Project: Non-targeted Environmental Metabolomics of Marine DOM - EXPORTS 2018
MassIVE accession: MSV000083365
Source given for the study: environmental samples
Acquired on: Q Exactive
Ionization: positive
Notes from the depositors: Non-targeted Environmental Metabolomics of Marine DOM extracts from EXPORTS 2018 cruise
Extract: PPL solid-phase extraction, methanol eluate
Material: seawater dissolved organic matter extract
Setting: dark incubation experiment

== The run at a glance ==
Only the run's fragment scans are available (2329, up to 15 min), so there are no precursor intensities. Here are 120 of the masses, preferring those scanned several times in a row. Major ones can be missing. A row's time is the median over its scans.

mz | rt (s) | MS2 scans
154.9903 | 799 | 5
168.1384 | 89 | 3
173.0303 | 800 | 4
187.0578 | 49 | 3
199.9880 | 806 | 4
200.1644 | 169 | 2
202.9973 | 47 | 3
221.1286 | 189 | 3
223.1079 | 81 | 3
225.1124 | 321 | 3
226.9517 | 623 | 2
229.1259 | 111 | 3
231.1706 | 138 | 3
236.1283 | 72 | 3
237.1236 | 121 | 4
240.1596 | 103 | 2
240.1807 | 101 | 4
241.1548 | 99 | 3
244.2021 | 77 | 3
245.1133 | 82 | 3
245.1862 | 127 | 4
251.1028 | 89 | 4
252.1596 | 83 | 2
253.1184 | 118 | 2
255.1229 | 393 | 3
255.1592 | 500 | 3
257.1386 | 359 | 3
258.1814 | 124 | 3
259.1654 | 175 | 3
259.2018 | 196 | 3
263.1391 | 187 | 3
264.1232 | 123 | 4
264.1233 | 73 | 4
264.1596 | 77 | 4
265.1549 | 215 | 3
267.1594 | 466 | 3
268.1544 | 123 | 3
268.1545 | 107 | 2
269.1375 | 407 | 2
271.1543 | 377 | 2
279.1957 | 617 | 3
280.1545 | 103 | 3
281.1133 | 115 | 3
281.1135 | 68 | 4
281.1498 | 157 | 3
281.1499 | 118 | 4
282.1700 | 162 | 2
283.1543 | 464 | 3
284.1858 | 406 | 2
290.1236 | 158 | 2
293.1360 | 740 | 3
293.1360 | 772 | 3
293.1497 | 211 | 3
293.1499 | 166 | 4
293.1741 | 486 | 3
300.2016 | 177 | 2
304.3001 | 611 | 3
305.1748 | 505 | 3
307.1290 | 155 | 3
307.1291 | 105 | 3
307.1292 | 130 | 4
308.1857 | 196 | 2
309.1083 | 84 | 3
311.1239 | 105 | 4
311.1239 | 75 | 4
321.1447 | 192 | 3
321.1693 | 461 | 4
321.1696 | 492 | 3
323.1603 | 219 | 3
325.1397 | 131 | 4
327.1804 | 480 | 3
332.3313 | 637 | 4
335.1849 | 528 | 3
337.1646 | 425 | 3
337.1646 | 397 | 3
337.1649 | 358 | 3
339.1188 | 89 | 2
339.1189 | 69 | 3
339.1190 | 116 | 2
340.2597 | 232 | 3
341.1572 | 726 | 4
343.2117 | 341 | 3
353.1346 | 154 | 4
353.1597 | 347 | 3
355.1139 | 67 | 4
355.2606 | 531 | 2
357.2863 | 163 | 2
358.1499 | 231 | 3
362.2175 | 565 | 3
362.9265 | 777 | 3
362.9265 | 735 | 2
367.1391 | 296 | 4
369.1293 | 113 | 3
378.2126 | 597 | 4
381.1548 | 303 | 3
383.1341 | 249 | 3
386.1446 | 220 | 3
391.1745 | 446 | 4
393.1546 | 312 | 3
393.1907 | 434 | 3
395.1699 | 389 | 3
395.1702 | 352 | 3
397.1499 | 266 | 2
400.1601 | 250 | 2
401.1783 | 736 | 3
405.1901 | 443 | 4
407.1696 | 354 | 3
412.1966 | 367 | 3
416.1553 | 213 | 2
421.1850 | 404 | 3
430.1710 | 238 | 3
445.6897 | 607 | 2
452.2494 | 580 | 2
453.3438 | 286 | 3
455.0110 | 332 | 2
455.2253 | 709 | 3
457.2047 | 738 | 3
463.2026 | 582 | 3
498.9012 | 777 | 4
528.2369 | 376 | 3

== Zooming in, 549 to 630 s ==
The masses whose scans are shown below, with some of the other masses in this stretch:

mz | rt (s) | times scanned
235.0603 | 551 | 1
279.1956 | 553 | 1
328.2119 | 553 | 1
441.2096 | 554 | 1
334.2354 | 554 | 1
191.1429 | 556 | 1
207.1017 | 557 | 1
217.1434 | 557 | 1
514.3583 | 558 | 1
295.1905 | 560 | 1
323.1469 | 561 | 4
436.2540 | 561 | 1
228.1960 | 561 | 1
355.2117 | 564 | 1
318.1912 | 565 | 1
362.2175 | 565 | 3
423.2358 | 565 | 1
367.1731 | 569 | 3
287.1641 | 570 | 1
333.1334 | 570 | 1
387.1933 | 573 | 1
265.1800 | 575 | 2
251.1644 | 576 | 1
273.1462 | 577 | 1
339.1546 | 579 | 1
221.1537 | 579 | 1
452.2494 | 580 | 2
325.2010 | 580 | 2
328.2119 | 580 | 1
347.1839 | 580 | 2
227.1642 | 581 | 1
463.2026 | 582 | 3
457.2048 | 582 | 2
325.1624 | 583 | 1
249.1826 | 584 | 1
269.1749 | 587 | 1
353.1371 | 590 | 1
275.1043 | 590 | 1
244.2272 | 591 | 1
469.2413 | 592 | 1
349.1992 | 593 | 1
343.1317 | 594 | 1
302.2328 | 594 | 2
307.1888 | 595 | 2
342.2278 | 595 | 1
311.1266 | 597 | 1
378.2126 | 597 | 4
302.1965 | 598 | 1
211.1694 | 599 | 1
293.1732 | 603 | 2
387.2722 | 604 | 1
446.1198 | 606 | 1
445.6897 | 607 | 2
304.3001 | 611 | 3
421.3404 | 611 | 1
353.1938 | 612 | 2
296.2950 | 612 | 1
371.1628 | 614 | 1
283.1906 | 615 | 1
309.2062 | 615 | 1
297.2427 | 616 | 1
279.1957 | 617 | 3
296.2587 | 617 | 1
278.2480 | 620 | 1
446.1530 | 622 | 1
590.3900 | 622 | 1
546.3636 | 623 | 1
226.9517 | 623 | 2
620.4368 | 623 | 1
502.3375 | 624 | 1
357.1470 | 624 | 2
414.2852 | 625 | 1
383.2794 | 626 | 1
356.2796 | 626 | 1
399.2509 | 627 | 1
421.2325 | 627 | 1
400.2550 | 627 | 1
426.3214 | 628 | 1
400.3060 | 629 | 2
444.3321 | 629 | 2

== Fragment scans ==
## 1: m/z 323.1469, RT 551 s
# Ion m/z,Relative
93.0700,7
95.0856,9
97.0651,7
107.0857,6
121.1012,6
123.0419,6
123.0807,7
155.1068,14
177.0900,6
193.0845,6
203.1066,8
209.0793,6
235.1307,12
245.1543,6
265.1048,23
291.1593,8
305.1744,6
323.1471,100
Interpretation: C15H24NaO6+; most likely C15H24O6 as [M+Na]+. No structure assigned.
Fragment ions:
323.1471 = precursor
265.1048 = C12H18NaO5+ loss of C3H6O
235.1307 = C12H20NaO3+ loss of C3H4O3
209.0793 = C9H14NaO4+
203.1066 = C13H15O2+
193.0845 = C9H14NaO3+
155.1068 = C9H15O2+
123.0419 = C5H8NaO2+
121.1012 = C9H13+
107.0857 = C8H11+
97.0651 = C6H9O+
95.0856 = C7H11+
93.0700 = C7H9+

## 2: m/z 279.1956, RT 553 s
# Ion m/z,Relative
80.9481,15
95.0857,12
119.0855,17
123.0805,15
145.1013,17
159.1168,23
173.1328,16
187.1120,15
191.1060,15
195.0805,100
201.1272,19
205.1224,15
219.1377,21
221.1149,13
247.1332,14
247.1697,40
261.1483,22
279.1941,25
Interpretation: The ion is C17H27O3+. A better scan would help confirm this.
Fragment ions:
279.1941 = precursor
247.1697 = C16H23O2+ loss of CH4O
219.1377 = C14H19O2+ loss of C3H8O
205.1224 = C13H17O2+ loss of C4H10O
201.1272 = C14H17O+
191.1060 = C12H15O2+ loss of C5H12O
173.1328 = C13H17+
159.1168 = C12H15+
145.1013 = C11H13+
119.0855 = C9H11+
95.0857 = C7H11+

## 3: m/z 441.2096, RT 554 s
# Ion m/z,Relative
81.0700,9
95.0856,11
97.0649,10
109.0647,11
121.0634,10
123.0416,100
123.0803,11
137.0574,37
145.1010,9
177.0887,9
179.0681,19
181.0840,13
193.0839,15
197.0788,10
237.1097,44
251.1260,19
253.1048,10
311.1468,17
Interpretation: C20H34NaO9+; most likely C20H34O9 as [M+Na]+. No structure assigned.
Fragment ions:
311.1468 = C14H24NaO6+
253.1048 = C11H18NaO5+
251.1260 = C12H20NaO4+
237.1097 = C11H18NaO4+
197.0788 = C8H14NaO4+
193.0839 = C9H14NaO3+
181.0840 = C8H14NaO3+
179.0681 = C8H12NaO3+
177.0887 = C9H14NaO2+
145.1010 = C11H13+
137.0574 = C6H10NaO2+
123.0416 = C5H8NaO2+
121.0634 = C6H10NaO+
109.0647 = C7H9O+
97.0649 = C6H9O+
95.0856 = C7H11+
81.0700 = C6H9+

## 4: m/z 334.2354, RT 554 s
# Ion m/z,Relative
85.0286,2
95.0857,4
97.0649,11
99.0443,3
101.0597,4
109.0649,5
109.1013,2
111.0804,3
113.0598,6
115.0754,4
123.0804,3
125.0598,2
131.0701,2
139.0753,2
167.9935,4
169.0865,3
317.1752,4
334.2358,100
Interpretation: The ion is C18H33NNaO3+. This ion alone may not settle the call.
Fragment ions:
334.2358 = precursor
169.0865 = C9H13O3+
139.0753 = C8H11O2+
131.0701 = C6H11O3+
125.0598 = C7H9O2+
115.0754 = C6H11O2+
113.0598 = C6H9O2+
111.0804 = C7H11O+
109.1013 = C8H13+
109.0649 = C7H9O+
101.0597 = C5H9O2+
99.0443 = C5H7O2+
97.0649 = C6H9O+
95.0857 = C7H11+
85.0286 = C4H5O2+

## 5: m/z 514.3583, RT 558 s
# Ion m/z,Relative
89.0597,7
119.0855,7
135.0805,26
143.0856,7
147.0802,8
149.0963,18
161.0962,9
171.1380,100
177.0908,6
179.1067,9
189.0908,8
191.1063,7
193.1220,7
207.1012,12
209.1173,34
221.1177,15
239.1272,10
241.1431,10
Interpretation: By mass alone: 171.1380 C10H19O2+, 149.0963 C10H13O+, 147.0802 C10H11O+, 143.0856 C11H11+, 135.0805 C9H11O+, 119.0855 C9H11+, 89.0597 C4H9O2+. Candidate ion formulas, none certain: C24H52NO10+ 0.49.

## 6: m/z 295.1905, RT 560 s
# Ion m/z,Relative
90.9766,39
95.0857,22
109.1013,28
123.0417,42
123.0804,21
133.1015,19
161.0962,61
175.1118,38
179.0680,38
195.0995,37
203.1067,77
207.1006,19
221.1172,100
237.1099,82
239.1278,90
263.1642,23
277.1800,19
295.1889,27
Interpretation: Tentative composition C17H27O4+.
Fragment ions:
295.1889 = precursor
277.1800 = C17H25O3+ loss of H2O
263.1642 = C16H23O3+ loss of CH4O
239.1278 = C13H19O4+ loss of C4H8
221.1172 = C13H17O3+ loss of C4H10O
175.1118 = C12H15O+
161.0962 = C11H13O+
133.1015 = C10H13+
109.1013 = C8H13+
95.0857 = C7H11+

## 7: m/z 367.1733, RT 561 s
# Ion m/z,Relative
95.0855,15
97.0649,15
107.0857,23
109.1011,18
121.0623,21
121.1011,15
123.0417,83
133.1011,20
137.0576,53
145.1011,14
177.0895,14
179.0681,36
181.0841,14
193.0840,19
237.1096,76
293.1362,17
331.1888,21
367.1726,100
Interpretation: Tentative composition C17H28NaO7+.
Fragment ions:
367.1726 = precursor
293.1362 = C14H22NaO5+ loss of C3H6O2
237.1096 = C11H18NaO4+
193.0840 = C9H14NaO3+
181.0841 = C8H14NaO3+
179.0681 = C8H12NaO3+
177.0895 = C9H14NaO2+
145.1011 = C11H13+
137.0576 = C6H10NaO2+
133.1011 = C10H13+
123.0417 = C5H8NaO2+
121.1011 = C9H13+
121.0623 = C6H10NaO+
109.1011 = C8H13+
107.0857 = C8H11+
97.0649 = C6H9O+
95.0855 = C7H11+

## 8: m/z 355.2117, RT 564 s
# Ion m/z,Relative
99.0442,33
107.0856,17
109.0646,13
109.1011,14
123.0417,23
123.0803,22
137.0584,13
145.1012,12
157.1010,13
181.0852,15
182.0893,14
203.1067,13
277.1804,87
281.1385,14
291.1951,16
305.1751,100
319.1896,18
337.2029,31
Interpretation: The ion is C19H31O6+.
Fragment ions:
319.1896 = C19H27O4+ loss of 2 H2O
305.1751 = C18H25O4+
291.1951 = C18H27O3+ loss of CH2O2 + H2O
281.1385 = C15H21O5+ loss of C4H10O
277.1804 = C17H25O3+ loss of C2H6O3
181.0852 = C10H13O3+
157.1010 = C12H13+
145.1012 = C11H13+
109.1011 = C8H13+
109.0646 = C7H9O+
107.0856 = C8H11+
99.0442 = C5H7O2+

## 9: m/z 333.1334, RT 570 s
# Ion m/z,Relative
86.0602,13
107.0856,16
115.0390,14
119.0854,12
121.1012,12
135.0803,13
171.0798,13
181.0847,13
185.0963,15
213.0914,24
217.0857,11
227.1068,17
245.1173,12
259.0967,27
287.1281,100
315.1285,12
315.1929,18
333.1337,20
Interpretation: C18H21O6+; most likely C18H20O6 as [M+H]+. No structure assigned.
Fragment ions:
333.1337 = precursor
287.1281 = C17H19O4+ loss of CH2O2
259.0967 = C15H15O4+ loss of C3H6O2
245.1173 = C15H17O3+ loss of C3H4O3
227.1068 = C15H15O2+
217.0857 = C13H13O3+
213.0914 = C14H13O2+
185.0963 = C13H13O+
171.0798 = C12H11O+
135.0803 = C9H11O+
121.1012 = C9H13+
119.0854 = C9H11+
115.0390 = C5H7O3+
107.0856 = C8H11+

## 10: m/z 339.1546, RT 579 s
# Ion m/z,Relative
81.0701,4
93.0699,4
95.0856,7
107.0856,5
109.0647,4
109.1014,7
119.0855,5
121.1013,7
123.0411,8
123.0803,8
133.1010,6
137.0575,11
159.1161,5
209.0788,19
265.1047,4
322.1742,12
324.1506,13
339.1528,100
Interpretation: By mass alone: 133.1010 C10H13+, 121.1013 C9H13+, 119.0855 C9H11+, 109.1014 C8H13+, 109.0647 C7H9O+, 107.0856 C8H11+, 95.0856 C7H11+, 93.0699 C7H9+, 81.0701 C6H9+.

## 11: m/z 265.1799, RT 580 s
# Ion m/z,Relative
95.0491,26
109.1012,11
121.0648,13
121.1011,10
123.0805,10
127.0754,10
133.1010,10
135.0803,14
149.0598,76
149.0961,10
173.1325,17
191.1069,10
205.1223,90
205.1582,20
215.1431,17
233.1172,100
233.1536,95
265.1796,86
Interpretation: C16H25O3+; most likely C16H24O3 as [M+H]+. No structure assigned.
Fragment ions:
265.1796 = precursor
233.1536 = C15H21O2+ loss of CH4O
215.1431 = C15H19O+
205.1582 = C14H21O+ loss of C2H4O2
205.1223 = C13H17O2+ loss of C3H8O
191.1069 = C12H15O2+ loss of C4H10O
173.1325 = C13H17+ loss of C3H8O3
149.0961 = C10H13O+
149.0598 = C9H9O2+
135.0803 = C9H11O+
133.1010 = C10H13+
127.0754 = C7H11O2+
121.1011 = C9H13+
121.0648 = C8H9O+
109.1012 = C8H13+
95.0491 = C6H7O+

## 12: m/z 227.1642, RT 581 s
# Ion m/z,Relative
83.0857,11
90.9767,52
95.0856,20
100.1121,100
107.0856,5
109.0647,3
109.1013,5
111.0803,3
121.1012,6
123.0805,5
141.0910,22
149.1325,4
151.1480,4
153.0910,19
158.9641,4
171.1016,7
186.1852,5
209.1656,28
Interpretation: C13H23O3+; most likely C13H22O3 as [M+H]+. No structure assigned. Much of the strong signal is not assigned to this ion.

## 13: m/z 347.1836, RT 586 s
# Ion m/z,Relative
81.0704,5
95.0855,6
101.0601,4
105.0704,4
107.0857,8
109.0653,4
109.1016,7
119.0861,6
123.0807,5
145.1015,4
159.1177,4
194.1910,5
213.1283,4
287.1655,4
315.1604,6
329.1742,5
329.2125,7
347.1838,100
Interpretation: Tentative composition C18H28NaO5+. A better scan would help confirm this.
Fragment ions:
347.1838 = precursor
213.1283 = C15H17O+
159.1177 = C12H15+
145.1015 = C11H13+
119.0861 = C9H11+
109.1016 = C8H13+
109.0653 = C7H9O+
107.0857 = C8H11+
105.0704 = C8H9+
101.0601 = C5H9O2+
95.0855 = C7H11+
81.0704 = C6H9+

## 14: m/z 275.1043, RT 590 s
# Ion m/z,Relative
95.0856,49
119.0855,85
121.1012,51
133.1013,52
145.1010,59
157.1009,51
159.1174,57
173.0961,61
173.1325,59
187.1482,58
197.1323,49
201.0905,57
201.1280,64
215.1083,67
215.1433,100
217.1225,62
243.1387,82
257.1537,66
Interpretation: C17H16NaO2+; most likely C17H16O2 as [M+Na]+. No structure assigned. This ion alone may not settle the call.
Fragment ions:
201.0905 = C13H13O2+ loss of C4H3Na
173.0961 = C12H13O+
157.1009 = C12H13+
145.1010 = C11H13+
133.1013 = C10H13+
121.1012 = C9H13+
119.0855 = C9H11+
95.0856 = C7H11+

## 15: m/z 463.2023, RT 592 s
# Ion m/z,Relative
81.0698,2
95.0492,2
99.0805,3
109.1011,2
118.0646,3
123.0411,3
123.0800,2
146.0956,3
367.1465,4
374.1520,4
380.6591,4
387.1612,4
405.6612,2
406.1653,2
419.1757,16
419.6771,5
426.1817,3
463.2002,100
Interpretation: Likely metal adduct ion.

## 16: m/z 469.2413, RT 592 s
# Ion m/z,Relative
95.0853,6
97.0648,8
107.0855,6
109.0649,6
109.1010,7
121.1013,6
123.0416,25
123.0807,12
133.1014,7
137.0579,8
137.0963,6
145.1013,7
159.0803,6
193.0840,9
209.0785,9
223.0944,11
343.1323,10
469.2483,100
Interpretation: By mass alone: 159.0803 C11H11O+, 145.1013 C11H13+, 137.0963 C9H13O+, 133.1014 C10H13+, 121.1013 C9H13+, 109.1010 C8H13+, 109.0649 C7H9O+, 107.0855 C8H11+, 97.0648 C6H9O+, 95.0853 C7H11+. Candidate ion formulas, none certain: C22H38NaO9+ 0.29.

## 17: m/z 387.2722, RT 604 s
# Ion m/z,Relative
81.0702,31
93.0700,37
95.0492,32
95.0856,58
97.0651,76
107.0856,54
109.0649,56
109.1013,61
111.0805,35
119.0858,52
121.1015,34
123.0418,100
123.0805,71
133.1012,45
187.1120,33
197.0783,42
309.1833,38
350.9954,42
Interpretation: C19H40NaO6+; most likely C19H40O6 as [M+Na]+. No structure assigned. This ion alone may not settle the call.
Fragment ions:
133.1012 = C10H13+
121.1015 = C9H13+
119.0858 = C9H11+
111.0805 = C7H11O+
109.1013 = C8H13+
109.0649 = C7H9O+
107.0856 = C8H11+
97.0651 = C6H9O+
95.0856 = C7H11+
95.0492 = C6H7O+
93.0700 = C7H9+
81.0702 = C6H9+

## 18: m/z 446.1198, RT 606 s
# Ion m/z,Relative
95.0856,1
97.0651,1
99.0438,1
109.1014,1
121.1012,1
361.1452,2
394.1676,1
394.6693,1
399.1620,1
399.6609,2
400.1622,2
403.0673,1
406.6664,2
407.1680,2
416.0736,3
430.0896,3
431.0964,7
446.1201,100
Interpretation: By mass alone: 121.1012 C9H13+, 109.1014 C8H13+, 99.0438 C5H7O2+, 97.0651 C6H9O+, 95.0856 C7H11+. Candidate ion formulas, none certain: C20H20N3O9+ 0.29.

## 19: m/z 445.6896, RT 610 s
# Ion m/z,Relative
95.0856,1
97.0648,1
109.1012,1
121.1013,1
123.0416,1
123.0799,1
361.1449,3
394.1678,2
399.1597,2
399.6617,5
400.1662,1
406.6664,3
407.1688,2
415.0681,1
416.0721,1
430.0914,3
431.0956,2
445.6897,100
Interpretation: By mass alone: 121.1013 C9H13+, 109.1012 C8H13+, 97.0648 C6H9O+, 95.0856 C7H11+.

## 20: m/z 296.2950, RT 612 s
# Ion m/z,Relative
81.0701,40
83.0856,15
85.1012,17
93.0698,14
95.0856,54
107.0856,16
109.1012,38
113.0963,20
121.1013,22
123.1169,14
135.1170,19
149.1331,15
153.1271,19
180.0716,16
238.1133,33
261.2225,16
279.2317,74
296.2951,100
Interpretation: Tentative composition C19H38NO+. This spectrum alone may not be enough to confirm it.
Fragment ions:
296.2951 = precursor
153.1271 = C10H17O+
149.1331 = C11H17+
135.1170 = C10H15+
123.1169 = C9H15+
121.1013 = C9H13+
113.0963 = C7H13O+
109.1012 = C8H13+
107.0856 = C8H11+
95.0856 = C7H11+
93.0698 = C7H9+
85.1012 = C6H13+
83.0856 = C6H11+
81.0701 = C6H9+

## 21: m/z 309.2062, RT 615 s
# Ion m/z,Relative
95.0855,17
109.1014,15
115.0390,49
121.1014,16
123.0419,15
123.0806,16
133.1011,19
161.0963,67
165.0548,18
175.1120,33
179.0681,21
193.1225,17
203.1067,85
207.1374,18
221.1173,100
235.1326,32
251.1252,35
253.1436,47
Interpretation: The ion is C18H29O4+.
Fragment ions:
253.1436 = C14H21O4+ loss of C4H8
235.1326 = C14H19O3+ loss of C4H10O
221.1173 = C13H17O3+ loss of C5H12O
207.1374 = C13H19O2+
193.1225 = C12H17O2+
175.1120 = C12H15O+
165.0548 = C9H9O3+
161.0963 = C11H13O+
133.1011 = C10H13+
121.1014 = C9H13+
115.0390 = C5H7O3+
109.1014 = C8H13+
95.0855 = C7H11+

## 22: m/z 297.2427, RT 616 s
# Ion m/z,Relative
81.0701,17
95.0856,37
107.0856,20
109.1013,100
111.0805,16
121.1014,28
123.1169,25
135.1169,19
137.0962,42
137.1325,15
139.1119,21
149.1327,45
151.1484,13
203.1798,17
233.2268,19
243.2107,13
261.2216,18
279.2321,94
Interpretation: C18H33O3+; most likely C18H32O3 as [M+H]+. No structure assigned.
Fragment ions:
279.2321 = C18H31O2+ loss of H2O
261.2216 = C18H29O+ loss of 2 H2O
243.2107 = C18H27+ loss of 3 H2O
233.2268 = C17H29+ loss of CH2O2 + H2O
203.1798 = C15H23+
151.1484 = C11H19+
149.1327 = C11H17+
139.1119 = C9H15O+
137.1325 = C10H17+
137.0962 = C9H13O+
135.1169 = C10H15+
123.1169 = C9H15+
121.1014 = C9H13+
111.0805 = C7H11O+
109.1013 = C8H13+
107.0856 = C8H11+
95.0856 = C7H11+
81.0701 = C6H9+

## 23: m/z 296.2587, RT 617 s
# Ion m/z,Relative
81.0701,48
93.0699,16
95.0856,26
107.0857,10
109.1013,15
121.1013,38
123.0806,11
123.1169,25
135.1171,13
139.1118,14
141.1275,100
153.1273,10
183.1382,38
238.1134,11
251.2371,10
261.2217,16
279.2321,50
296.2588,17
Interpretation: The ion is C18H34NO2+.
Fragment ions:
296.2588 = precursor
279.2321 = C18H31O2+ loss of NH3
261.2217 = C18H29O+ loss of H2O + NH3
251.2371 = C17H31O+ loss of CH3NO
183.1382 = C11H19O2+
153.1273 = C10H17O+
141.1275 = C9H17O+
139.1118 = C9H15O+
135.1171 = C10H15+
123.1169 = C9H15+
121.1013 = C9H13+
109.1013 = C8H13+
107.0857 = C8H11+
95.0856 = C7H11+
93.0699 = C7H9+
81.0701 = C6H9+

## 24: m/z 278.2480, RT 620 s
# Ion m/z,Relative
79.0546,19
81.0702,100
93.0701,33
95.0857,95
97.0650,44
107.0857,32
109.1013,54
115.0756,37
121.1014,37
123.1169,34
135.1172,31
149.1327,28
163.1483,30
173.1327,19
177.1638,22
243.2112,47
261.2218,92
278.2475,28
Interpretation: The ion is C18H32NO+.
Fragment ions:
278.2475 = precursor
261.2218 = C18H29O+ loss of NH3
243.2112 = C18H27+ loss of H2O + NH3
177.1638 = C13H21+
163.1483 = C12H19+
149.1327 = C11H17+
135.1172 = C10H15+
123.1169 = C9H15+
121.1014 = C9H13+
109.1013 = C8H13+
107.0857 = C8H11+
97.0650 = C6H9O+
95.0857 = C7H11+
93.0701 = C7H9+
81.0702 = C6H9+
79.0546 = C6H7+

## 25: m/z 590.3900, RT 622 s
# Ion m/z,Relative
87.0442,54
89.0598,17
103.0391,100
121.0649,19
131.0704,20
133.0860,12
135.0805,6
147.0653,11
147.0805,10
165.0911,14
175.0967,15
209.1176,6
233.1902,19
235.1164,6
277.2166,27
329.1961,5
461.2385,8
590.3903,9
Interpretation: C30H56NO10+; most likely C30H52O10 as [M+NH4]+. No structure assigned.
Fragment ions:
590.3903 = precursor
461.2385 = C22H37O10+
329.1961 = C17H29O6+
277.2166 = C18H29O2+
233.1902 = C16H25O+
209.1176 = C12H17O3+
175.0967 = C8H15O4+
165.0911 = C10H13O2+
147.0805 = C10H11O+
147.0653 = C6H11O4+
135.0805 = C9H11O+
133.0860 = C6H13O3+
131.0704 = C6H11O3+
121.0649 = C8H9O+
103.0391 = C4H7O3+
89.0598 = C4H9O2+
87.0442 = C4H7O2+
Candidates for C30H52O10 [M+NH4]+, with the chance of each:
CC(C)(C)CC(C)(C)c1ccc(OCCOCCOCCOCCOCCOCCOCCOCC(=O)O)cc1 (in silico), p=0.18
CCCCCCCCc1ccc(OCCOCCOCCOCCOCCOCCOCCOCC(=O)O)cc1, p=0.07
something else, p=0.75

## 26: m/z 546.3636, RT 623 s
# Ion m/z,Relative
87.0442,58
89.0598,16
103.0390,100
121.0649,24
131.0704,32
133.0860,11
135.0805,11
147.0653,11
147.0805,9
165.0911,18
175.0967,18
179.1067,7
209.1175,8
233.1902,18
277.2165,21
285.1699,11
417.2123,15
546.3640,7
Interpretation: C28H52NO9+; most likely C28H48O9 as [M+NH4]+. No structure assigned.
Fragment ions:
546.3640 = precursor
417.2123 = C20H33O9+
285.1699 = C15H25O5+
277.2165 = C18H29O2+
233.1902 = C16H25O+
209.1175 = C12H17O3+
179.1067 = C11H15O2+
175.0967 = C8H15O4+
165.0911 = C10H13O2+
147.0805 = C10H11O+
147.0653 = C6H11O4+
135.0805 = C9H11O+
133.0860 = C6H13O3+
131.0704 = C6H11O3+
121.0649 = C8H9O+
103.0390 = C4H7O3+
89.0598 = C4H9O2+
87.0442 = C4H7O2+
Candidates for C28H48O9 [M+NH4]+, with the chance of each:
CC(C)(C)CC(C)(C)c1ccc(OCCOCCOCCOCCOCCOCCOCC(=O)O)cc1 (in silico), p=0.22
CCCCCCCCc1ccc(OCCOCCOCCOCCOCCOCCOCC(=O)O)cc1, p=0.06
something else, p=0.72

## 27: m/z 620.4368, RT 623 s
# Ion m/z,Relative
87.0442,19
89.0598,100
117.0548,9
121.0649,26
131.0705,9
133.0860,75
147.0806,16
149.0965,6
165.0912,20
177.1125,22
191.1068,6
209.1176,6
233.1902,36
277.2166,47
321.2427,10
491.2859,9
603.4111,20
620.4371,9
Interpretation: Level 3: related to the [M+NH4]+ ion of Nonoxynol-9, CCCCCCCCCc1ccc(OCCOCCOCCOCCOCCOCCOCCOCCOCCO)cc1, with -CH2 (-14.0157 Da). Ion C32H62NO10+, neutral C32H58O10. Probably one CH2 fewer (demethylated form or lower homolog); the site is not known. The link is tentative.
Fragment ions:
620.4371 = precursor
603.4111 = C32H59O10+ loss of NH3
491.2859 = C24H43O10+
321.2427 = C20H33O3+
277.2166 = C18H29O2+
233.1902 = C16H25O+
209.1176 = C12H17O3+
191.1068 = C12H15O2+
177.1125 = C8H17O4+
165.0912 = C10H13O2+
149.0965 = C10H13O+
147.0806 = C10H11O+
133.0860 = C6H13O3+
131.0705 = C6H11O3+
121.0649 = C8H9O+
117.0548 = C5H9O3+
89.0598 = C4H9O2+
87.0442 = C4H7O2+

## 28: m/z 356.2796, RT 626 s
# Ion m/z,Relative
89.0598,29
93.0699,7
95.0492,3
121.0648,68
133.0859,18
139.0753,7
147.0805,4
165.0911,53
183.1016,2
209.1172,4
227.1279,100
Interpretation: The ion is C20H38NO4+. Class: Benzene and substituted derivatives.
Fragment ions:
227.1279 = C12H19O4+
165.0911 = C10H13O2+
147.0805 = C10H11O+
139.0753 = C8H11O2+
121.0648 = C8H9O+
93.0699 = C7H9+

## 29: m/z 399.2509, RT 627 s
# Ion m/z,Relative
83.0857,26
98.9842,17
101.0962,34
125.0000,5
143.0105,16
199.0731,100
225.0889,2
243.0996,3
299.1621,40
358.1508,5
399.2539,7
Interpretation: Neutral formula C18H39O7P ([M+H]+); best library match Tri(butoxyethyl)phosphate, SMILES CCCCOCCOP(=O)(OCCOCCCC)OCCOCCCC.
Fragment ions:
399.2539 = precursor
299.1621 = C12H28O6P+ from *OP(=O)(OCCOCCCC)OCCOCCCC
243.0996 = C8H20O6P+
225.0889 = C8H18O5P+
199.0731 = C6H16O5P+
143.0105 = C2H8O5P+
125.0000 = C2H6O4P+
101.0962 = C6H13O+ from *CCOCCCC
98.9842 = H4O4P+
83.0857 = C6H11+

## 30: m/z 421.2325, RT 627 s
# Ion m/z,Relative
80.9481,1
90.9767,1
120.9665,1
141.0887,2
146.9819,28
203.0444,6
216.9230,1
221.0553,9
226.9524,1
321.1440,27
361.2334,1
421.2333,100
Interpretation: Elutes with scan 29, and the two masses fit one molecule, C18H39O7P, as [M+H]+ there and [M+Na]+ here. The ion is then C18H39NaO7P+.
Fragment ions:
421.2333 = precursor
321.1440 = C12H27NaO6P+
221.0553 = C6H15NaO5P+
203.0444 = C6H13NaO4P+
146.9819 = C2H5NaO4P+
141.0887 = C6H14NaO2+
Candidates for C18H39O7P [M+Na]+, with the chance of each:
Tri(butoxyethyl)phosphate, CCCCOCCOP(=O)(OCCOCCCC)OCCOCCCC, p=0.17
something else, p=0.83

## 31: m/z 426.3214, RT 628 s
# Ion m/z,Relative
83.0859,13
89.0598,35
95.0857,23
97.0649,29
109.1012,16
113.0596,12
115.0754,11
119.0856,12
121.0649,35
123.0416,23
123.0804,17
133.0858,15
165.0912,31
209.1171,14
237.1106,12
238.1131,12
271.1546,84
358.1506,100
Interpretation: The ion is C24H44NO5+. This ion alone may not settle the call.
Fragment ions:
271.1546 = C14H23O5+
209.1171 = C12H17O3+
165.0912 = C10H13O2+
121.0649 = C8H9O+
119.0856 = C9H11+
115.0754 = C6H11O2+
113.0596 = C6H9O2+
109.1012 = C8H13+
97.0649 = C6H9O+
95.0857 = C7H11+
83.0859 = C6H11+

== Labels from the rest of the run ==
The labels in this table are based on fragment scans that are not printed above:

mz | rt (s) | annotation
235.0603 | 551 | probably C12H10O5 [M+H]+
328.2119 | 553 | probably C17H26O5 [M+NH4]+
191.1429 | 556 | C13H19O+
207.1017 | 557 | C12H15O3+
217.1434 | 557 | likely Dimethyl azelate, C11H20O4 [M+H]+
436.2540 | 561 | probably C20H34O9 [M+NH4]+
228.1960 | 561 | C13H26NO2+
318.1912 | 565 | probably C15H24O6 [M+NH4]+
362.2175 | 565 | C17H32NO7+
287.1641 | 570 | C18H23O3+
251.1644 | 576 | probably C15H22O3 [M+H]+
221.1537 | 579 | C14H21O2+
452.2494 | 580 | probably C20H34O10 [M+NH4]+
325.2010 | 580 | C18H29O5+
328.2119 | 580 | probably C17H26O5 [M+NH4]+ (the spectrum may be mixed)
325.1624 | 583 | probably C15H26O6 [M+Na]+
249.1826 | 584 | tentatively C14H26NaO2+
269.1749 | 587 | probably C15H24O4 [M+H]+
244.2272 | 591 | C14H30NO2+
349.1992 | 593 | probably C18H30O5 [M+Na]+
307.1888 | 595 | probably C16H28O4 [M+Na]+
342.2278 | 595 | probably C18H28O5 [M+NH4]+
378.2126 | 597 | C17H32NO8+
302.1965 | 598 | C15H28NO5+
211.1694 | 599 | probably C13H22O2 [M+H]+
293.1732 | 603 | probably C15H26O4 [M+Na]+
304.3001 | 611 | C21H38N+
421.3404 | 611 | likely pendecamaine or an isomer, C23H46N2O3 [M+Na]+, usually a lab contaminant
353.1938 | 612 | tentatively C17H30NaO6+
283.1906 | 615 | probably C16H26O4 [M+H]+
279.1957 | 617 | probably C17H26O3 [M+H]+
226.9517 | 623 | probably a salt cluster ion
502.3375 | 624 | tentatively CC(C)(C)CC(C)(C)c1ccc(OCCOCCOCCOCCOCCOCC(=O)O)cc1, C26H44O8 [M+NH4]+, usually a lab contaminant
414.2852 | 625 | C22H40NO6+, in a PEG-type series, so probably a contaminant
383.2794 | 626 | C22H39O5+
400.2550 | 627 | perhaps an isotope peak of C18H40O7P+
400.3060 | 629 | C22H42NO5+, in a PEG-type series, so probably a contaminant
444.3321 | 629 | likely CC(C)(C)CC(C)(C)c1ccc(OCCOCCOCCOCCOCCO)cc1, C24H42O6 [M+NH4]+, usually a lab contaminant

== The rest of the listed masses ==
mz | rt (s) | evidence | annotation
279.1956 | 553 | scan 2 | probably C17H27O3+
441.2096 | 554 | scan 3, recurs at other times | probably C20H34O9 [M+Na]+ (perhaps background, or a peak's tail)
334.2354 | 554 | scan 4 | probably C18H33NNaO3+
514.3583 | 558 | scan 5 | no label
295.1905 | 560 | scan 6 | tentatively C17H27O4+
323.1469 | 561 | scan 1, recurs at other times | probably C15H24O6 [M+Na]+ (perhaps background, or a peak's tail)
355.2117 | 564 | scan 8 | C19H31O6+
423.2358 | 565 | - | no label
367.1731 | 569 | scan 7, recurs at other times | tentatively C17H28NaO7+ (perhaps background, or a peak's tail)
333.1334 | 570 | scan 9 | probably C18H20O6 [M+H]+
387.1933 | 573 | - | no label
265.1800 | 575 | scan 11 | probably C16H24O3 [M+H]+
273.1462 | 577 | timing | probably [M+Na]+ of the molecule that gives 251.1644 (C15H22O3)
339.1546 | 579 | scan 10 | no label
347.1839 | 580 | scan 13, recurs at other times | tentatively C18H28NaO5+ (perhaps background, or a peak's tail)
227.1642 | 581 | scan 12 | probably C13H22O3 [M+H]+ (the spectrum may be mixed)
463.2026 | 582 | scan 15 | probably a metal adduct ion
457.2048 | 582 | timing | probably [M+Na]+ of the molecule that gives 452.2494 (C20H34O10)
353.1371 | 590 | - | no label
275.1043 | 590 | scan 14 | probably C17H16O2 [M+Na]+
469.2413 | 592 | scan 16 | no label
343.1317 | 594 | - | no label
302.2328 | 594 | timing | probably [M+NH4]+ of the molecule that gives 307.1888 (C16H28O4)
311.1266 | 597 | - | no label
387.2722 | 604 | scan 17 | probably C19H40O6 [M+Na]+
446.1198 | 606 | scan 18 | no label
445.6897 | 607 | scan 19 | no label
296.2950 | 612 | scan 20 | tentatively C19H38NO+
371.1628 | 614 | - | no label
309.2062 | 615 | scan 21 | C18H29O4+
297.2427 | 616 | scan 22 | probably C18H32O3 [M+H]+
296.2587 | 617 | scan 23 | C18H34NO2+
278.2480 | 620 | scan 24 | C18H32NO+
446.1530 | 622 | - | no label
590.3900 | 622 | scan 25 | probably C30H52O10 [M+NH4]+, in a PEG-type series, so probably a contaminant
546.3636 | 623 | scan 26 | probably C28H48O9 [M+NH4]+, in a PEG-type series, so probably a contaminant
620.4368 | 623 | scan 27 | probably C32H58O10 [M+NH4]+, in a PEG-type series, so probably a contaminant
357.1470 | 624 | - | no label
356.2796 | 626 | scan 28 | C20H38NO4+, in a PEG-type series, so probably a contaminant
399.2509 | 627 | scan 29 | putatively Tri(butoxyethyl)phosphate, C18H39O7P [M+H]+, usually a lab contaminant
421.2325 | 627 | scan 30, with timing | probably [M+Na]+ of the molecule that gives 399.2509 (putatively Tri(butoxyethyl)phosphate), usually a lab contaminant
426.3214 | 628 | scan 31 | probably C24H44NO5+

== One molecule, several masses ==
- At 576 s, 2 masses probably come from one molecule, C15H22O3: 251.1644 [M+H]+ and 273.1462 [M+Na]+.
- At 580 s, 2 masses probably come from one molecule, C20H34O10: 452.2494 [M+NH4]+ and 457.2048 [M+Na]+.
- At 595 s, 2 masses probably come from one molecule, C16H28O4: 307.1888 [M+Na]+ and 302.2328 [M+NH4]+.
- At 627 s, 2 masses probably come from one molecule, putatively Tri(butoxyethyl)phosphate (C18H39O7P), usually a lab contaminant: 399.2509 [M+H]+ and 421.2325 [M+Na]+.